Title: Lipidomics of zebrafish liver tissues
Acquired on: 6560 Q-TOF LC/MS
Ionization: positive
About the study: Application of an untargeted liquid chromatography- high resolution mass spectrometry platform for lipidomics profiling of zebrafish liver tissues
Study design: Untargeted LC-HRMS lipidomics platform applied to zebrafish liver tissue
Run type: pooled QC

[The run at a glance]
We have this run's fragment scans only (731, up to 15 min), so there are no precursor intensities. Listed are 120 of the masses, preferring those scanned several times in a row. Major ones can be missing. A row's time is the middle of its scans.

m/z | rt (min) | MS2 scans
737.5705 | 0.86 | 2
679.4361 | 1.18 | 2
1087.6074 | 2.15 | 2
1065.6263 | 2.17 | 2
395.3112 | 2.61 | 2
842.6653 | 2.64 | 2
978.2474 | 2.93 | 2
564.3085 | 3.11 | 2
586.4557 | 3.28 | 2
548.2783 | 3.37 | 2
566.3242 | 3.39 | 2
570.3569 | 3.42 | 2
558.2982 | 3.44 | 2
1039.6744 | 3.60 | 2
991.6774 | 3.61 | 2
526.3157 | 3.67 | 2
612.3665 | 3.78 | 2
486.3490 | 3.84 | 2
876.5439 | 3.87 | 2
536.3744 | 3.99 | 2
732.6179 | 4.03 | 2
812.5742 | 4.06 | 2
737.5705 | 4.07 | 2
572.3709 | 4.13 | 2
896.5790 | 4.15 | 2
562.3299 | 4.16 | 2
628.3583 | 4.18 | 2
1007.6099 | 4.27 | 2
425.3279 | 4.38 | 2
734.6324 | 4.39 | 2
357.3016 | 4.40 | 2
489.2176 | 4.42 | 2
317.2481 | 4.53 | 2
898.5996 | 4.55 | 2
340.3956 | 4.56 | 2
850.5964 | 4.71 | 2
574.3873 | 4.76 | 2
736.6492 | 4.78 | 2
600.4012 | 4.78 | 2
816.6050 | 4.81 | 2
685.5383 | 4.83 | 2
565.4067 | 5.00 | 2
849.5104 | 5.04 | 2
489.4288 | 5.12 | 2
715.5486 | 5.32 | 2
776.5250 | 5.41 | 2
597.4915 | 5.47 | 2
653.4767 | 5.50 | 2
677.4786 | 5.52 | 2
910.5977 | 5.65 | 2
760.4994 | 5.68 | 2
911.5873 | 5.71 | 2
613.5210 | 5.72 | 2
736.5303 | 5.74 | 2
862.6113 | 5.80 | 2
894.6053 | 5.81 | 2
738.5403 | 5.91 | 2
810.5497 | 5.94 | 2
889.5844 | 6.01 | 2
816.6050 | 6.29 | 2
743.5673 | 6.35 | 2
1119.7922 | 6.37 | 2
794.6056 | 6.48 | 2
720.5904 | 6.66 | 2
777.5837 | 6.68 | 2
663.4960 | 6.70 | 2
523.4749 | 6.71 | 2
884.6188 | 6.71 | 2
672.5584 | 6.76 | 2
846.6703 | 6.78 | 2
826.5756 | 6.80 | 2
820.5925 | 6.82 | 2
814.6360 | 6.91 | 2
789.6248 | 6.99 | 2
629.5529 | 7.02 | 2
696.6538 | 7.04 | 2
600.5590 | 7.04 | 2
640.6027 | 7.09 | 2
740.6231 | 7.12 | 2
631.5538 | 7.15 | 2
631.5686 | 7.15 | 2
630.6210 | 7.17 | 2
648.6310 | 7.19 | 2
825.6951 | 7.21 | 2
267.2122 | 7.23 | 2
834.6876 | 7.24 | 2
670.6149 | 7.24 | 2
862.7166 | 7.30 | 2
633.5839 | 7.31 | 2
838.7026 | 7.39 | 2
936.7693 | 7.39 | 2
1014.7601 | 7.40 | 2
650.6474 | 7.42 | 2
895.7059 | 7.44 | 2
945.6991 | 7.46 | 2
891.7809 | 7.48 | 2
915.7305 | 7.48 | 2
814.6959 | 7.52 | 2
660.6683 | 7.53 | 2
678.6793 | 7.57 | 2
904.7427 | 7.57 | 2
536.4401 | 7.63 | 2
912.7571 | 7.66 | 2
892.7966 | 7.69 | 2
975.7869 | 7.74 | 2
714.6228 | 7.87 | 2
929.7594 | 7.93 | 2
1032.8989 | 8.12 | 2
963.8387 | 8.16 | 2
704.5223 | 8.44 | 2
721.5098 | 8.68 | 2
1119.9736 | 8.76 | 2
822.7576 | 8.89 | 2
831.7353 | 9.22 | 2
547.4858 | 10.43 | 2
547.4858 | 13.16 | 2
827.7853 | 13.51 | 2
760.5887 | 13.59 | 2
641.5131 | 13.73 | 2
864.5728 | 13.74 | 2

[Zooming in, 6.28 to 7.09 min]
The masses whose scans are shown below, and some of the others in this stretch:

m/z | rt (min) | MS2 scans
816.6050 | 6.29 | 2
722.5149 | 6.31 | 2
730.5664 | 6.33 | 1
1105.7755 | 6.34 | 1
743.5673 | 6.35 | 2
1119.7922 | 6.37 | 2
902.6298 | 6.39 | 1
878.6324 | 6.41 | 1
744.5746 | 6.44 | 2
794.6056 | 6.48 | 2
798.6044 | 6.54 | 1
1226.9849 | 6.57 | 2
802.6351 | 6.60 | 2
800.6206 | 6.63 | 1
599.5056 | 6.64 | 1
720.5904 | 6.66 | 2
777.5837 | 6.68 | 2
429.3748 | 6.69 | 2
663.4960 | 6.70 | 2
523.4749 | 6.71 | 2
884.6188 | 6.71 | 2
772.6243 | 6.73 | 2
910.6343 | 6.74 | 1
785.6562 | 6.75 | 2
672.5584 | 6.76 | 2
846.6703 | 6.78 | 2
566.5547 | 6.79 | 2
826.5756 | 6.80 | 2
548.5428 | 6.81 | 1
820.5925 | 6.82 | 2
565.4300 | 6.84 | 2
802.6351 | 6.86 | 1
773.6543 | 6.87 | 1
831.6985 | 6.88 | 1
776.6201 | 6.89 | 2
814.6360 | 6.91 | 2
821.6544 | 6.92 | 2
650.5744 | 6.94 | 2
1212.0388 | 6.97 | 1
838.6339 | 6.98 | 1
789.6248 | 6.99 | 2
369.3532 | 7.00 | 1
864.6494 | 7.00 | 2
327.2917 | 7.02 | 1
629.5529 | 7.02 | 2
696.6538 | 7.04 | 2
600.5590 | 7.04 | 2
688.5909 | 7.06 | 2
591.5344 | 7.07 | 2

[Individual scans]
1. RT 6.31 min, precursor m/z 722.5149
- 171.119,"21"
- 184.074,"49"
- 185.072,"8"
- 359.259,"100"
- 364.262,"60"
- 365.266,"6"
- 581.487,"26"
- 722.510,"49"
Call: Ion formula C41H73NO7P+; adduct and structure open. Estimated probability 1.00.
Peak assignments: 184.074: C5H15NO4P+; 359.259: C23H35O3+; 722.510: C41H73NO7P+ (precursor)

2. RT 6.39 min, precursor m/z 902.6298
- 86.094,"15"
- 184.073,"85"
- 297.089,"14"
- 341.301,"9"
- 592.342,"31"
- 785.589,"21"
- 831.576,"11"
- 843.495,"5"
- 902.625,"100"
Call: Likely the lipid PC 44:8;O (C52H88NO9P, [M+H]+). A better scan would help confirm this. Estimated probability 0.73.
Peak assignments: 184.073: C5H15NO4P+; 297.089: C14H18O5P+; 592.342: C32H51NO7P+; 831.576: C48H82NO8P+•; 902.625: C52H89NO9P+ (precursor)

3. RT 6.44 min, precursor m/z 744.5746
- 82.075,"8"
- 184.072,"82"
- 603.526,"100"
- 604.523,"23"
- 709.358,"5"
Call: Candidate ion formulas, none certain: C45H79NO5P+, score 0.10.

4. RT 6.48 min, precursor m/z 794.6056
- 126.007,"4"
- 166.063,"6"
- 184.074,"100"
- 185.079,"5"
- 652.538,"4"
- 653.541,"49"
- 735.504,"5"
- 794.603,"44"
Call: Likely the lipid PC O-38:5 (C46H84NO7P, [M+H]+). Estimated probability 0.82.
Peak assignments: 166.063: C5H13NO3P+; 184.074: C5H15NO4P+; 794.603: C46H85NO7P+ (precursor)

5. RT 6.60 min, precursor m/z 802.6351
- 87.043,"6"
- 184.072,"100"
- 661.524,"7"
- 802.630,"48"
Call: Level 3: PC 37:1 | C45H88NO8P | [M+H]+. Sum composition; the individual chains are not resolved.
Peak assignments: 87.043: C4H7O2+; 184.072: C5H15NO4P+; 802.630: C45H89NO8P+ (precursor)

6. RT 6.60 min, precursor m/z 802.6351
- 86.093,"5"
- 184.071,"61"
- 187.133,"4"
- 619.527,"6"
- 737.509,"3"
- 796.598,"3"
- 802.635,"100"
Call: Ion formula C45H89NO8P+; adduct and structure open. A better scan would help confirm this.

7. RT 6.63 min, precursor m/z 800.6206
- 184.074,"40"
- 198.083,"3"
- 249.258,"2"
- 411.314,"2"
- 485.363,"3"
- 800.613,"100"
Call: Best ion formula, uncertain: C45H87NO8P+. Estimated probability 0.82.
Peak assignments: 184.074: C5H15NO4P+; 249.258: C18H33+; 800.613: C45H87NO8P+ (precursor)

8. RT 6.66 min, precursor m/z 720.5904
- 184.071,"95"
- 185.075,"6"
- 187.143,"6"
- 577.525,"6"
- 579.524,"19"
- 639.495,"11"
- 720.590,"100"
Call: Ion formula C40H83NO7P+; adduct and structure open. A better scan would help confirm this.

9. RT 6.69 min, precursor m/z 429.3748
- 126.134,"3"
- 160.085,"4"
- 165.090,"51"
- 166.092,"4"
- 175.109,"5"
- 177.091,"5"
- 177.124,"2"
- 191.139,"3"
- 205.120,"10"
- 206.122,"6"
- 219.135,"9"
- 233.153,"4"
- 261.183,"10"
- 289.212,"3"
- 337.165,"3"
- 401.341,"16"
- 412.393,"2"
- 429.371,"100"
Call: Best ion formula, uncertain: C29H49O2+.

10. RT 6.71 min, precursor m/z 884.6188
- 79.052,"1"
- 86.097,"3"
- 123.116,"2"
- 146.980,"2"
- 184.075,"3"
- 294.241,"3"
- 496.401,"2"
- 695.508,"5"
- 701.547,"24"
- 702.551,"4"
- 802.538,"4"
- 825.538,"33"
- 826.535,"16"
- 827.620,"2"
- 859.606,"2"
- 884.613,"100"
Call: Best ion formula, uncertain: C50H88NNaO8P+. Estimated probability 0.63. Likely class: Glycerophospholipids.
Peak assignments: 86.097: C5H12N+; 123.116: C9H15+; 184.075: C12H10NO+; 825.538: C47H79NaO8P+ (loss of C3H9N); 826.535: C46H78NNaO8P+ (loss of C4H10); 884.613: C50H88NNaO8P+ (precursor)

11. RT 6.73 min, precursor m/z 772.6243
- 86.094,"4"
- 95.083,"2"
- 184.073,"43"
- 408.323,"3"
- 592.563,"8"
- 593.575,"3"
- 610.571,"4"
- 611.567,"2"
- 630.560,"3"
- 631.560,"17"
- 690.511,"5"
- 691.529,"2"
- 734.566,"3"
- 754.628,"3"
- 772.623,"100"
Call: ether phosphatidylcholine; PC O-36:2; C44H86NO7P; [M+H]+.
Peak assignments: 184.073: C5H15NO4P+; 408.323: C21H47NO4P+; 592.563: C38H74NO3+ (loss of C6H13O4P); 630.560: C37H77NO4P+ (loss of C7H10O3); 772.623: C44H87NO7P+ (precursor)

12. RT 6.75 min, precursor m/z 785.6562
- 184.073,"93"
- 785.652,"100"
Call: [M+H]+ of SM 40:2;O2, C45H89N2O6P. Estimated probability 0.94.
Peak assignments: 184.073: C5H15NO4P+; 785.652: C45H90N2O6P+ (precursor)

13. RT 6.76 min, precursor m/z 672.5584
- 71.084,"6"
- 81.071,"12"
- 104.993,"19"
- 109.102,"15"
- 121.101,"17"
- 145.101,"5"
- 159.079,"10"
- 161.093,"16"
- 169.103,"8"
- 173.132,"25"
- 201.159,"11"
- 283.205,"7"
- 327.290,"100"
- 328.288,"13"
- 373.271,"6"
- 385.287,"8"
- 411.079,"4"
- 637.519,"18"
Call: Best ion formula, uncertain: C42H74NO5+.
Peak assignments: 81.071: C6H9+; 109.102: C8H13+; 121.101: C9H13+; 145.101: C11H13+; 159.079: C11H11O+; 173.132: C13H17+; 283.205: C20H27O+; 327.290: C20H39O3+; 637.519: C42H69O4+ (loss of H2O + NH3)

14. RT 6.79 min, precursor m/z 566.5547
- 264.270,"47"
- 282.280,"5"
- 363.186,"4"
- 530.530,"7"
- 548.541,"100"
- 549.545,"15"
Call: The fragments point to ceramide: Cer 18:1;O2/18:0, C36H71NO3, [M+H]+. Double-bond positions are not determined.
Peak assignments: 264.270: C18H34N+; 282.280: C18H36NO+; 530.530: C36H68NO+ (loss of 2 H2O); 548.541: C36H70NO2+ (loss of H2O)

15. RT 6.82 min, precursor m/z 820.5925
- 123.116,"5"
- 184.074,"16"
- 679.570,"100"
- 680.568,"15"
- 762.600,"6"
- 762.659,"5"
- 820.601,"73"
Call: Precursor ion composition C47H83NO8P+; no structure assigned.
Peak assignments: 123.116: C9H15+; 184.074: C5H15NO4P+

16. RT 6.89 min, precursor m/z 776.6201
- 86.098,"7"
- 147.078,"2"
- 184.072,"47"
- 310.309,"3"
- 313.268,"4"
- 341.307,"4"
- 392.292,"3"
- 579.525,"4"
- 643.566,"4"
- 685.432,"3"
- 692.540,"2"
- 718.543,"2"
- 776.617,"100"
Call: Level 3: PC 35:0 | C43H86NO8P | [M+H]+.
Peak assignments: 184.072: C5H15NO4P+; 310.309: C20H40NO+; 643.566: C42H75O4+; 692.540: C41H75NO5P+; 776.617: C43H87NO8P+ (precursor)

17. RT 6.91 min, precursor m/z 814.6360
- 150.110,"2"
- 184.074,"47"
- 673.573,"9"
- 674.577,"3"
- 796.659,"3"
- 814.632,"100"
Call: Level 3: PC 38:2 | C46H88NO8P | [M+H]+. Only the total of carbons and double bonds is known.
Peak assignments: 184.074: C5H15NO4P+; 673.573: C43H77O5+; 814.632: C46H89NO8P+ (precursor)

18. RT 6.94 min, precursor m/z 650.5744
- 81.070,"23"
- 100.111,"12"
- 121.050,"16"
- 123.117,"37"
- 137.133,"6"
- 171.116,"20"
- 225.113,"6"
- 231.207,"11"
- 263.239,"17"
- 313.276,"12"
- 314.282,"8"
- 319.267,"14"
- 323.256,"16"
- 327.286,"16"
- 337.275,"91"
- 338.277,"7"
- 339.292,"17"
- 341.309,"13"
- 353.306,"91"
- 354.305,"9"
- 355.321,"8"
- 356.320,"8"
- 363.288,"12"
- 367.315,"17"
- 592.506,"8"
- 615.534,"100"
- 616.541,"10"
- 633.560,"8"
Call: Ion formula C40H76NO5+; adduct and structure open. Estimated probability 0.98. Likely class: Glycerolipids.
Peak assignments: 81.070: C6H9+; 121.050: C4H9O4+; 123.117: C9H15+; 137.133: C10H17+; 171.116: C13H15+; 225.113: C12H17O4+; 313.276: C22H35N+•; 323.256: C20H35O3+; 337.275: C21H37O3+; 339.292: C24H37N+•; 341.309: C24H39N+•; 353.306: C22H41O3+; 355.321: C22H43O3+; 363.288: C23H39O3+; 615.534: C40H71O4+ (loss of H2O + NH3)

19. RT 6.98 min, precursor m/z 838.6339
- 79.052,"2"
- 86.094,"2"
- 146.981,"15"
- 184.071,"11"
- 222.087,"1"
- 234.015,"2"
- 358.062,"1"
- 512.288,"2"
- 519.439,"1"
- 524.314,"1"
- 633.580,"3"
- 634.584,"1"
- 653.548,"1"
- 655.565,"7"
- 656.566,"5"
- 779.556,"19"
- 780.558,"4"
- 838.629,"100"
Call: A weak lead: PC 38:1, C46H90NO8P, [M+Na]+. A better scan would help confirm this. Estimated probability 0.69.
Peak assignments: 146.981: C2H5NaO4P+; 222.087: C6H18NNaO4P+; 779.556: C43H81NaO8P+ (loss of C3H9N); 838.629: C46H90NNaO8P+ (precursor)

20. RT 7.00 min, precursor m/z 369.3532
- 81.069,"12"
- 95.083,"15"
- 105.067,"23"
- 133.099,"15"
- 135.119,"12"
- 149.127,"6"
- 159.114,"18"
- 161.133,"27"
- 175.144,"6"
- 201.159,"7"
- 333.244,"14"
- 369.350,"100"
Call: Best ion formula, uncertain: C27H45+.

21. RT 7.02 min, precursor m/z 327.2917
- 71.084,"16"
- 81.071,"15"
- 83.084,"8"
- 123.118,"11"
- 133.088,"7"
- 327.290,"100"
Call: Best ion formula, uncertain: C20H39O3+. A better scan would help confirm this.

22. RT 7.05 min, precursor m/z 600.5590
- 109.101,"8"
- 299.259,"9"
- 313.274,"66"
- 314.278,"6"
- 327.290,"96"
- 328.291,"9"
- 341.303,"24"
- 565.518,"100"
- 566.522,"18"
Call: diacylglycerol; DG 16:0_17:0; C36H70O5; [M+NH4]+.
Peak assignments: 109.101: C8H13+; 299.259: C18H35O3+; 313.274: C19H37O3+; 327.290: C20H39O3+; 341.303: C21H41O3+; 565.518: C36H69O4+ (loss of H2O + NH3)

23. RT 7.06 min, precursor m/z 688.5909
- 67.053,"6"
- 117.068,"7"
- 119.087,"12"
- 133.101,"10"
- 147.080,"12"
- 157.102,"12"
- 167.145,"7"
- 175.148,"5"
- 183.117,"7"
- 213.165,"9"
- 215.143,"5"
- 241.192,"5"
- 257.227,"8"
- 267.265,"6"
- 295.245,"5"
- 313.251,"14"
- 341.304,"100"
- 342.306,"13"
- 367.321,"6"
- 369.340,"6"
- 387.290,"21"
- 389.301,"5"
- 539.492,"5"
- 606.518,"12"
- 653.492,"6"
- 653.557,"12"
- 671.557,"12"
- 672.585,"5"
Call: Ion C43H78NO5+, likely [M+NH4]+ of C43H74O5; structure open. Estimated probability 0.99. Likely class: Glycerolipids.
Peak assignments: 67.053: C5H7+; 133.101: C10H13+; 147.080: C10H11O+; 157.102: C12H13+; 175.148: C13H19+; 183.117: C14H15+; 213.165: C16H21+; 215.143: C15H19O+; 257.227: C19H29+; 313.251: C22H33O+; 341.304: C21H41O3+; 367.321: C23H43O3+; 387.290: C25H39O3+; 606.518: C38H70O5+•; 671.557: C43H75O5+ (loss of NH3)

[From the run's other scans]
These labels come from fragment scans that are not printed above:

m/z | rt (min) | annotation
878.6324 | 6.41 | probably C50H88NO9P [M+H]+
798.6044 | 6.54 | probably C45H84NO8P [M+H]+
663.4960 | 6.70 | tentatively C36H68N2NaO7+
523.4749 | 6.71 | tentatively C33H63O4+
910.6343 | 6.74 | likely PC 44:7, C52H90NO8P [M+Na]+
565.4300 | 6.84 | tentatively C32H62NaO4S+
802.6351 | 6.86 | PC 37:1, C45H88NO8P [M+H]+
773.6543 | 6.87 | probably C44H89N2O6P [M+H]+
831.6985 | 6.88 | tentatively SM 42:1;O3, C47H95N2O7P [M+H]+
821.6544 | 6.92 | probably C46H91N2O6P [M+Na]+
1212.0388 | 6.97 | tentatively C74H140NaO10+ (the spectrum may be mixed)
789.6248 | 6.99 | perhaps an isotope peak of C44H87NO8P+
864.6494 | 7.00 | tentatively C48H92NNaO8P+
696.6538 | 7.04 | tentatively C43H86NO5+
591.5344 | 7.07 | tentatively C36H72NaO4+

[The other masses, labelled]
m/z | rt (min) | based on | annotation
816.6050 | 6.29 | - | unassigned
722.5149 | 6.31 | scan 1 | C41H73NO7P+
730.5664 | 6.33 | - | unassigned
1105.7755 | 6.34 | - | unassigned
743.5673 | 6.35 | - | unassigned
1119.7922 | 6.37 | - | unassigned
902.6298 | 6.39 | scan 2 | likely PC 44:8;O, C52H88NO9P [M+H]+
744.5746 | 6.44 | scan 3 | unassigned
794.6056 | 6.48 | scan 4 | likely PC O-38:5, C46H84NO7P [M+H]+
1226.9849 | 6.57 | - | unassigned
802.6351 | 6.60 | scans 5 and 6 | PC 37:1, C45H88NO8P [M+H]+
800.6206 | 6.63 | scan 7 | tentatively C45H87NO8P+
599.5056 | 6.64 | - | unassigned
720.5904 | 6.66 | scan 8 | probably C40H83NO7P+
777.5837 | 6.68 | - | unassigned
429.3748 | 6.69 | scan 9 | tentatively C29H49O2+
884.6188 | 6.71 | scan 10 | tentatively C50H88NNaO8P+
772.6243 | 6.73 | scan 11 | PC O-36:2, C44H86NO7P [M+H]+
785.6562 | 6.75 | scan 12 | SM 40:2;O2, C45H89N2O6P [M+H]+
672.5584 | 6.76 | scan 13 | tentatively C42H74NO5+
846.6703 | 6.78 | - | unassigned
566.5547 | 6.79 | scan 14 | Cer 18:1;O2/18:0, C36H71NO3 [M+H]+
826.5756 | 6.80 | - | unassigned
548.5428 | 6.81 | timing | probably [M+H-H2O]+ of the molecule that gives 566.5547 (Cer 18:1;O2/18:0)
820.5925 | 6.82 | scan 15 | C47H83NO8P+
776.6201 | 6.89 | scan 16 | PC 35:0, C43H86NO8P [M+H]+
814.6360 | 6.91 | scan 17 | PC 38:2, C46H88NO8P [M+H]+
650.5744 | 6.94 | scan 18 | C40H76NO5+
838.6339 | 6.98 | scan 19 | tentatively PC 38:1, C46H90NO8P [M+Na]+
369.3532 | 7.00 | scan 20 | tentatively C27H45+
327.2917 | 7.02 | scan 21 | tentatively C20H39O3+
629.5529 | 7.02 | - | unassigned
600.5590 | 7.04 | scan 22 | DG 16:0_17:0, C36H70O5 [M+NH4]+
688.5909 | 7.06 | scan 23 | probably C43H74O5 [M+NH4]+

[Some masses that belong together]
- At 6.79 min, 2 masses probably come from one molecule, Cer 18:1;O2/18:0 (C36H71NO3): 566.5547 [M+H]+ and 548.5428 [M+H-H2O]+.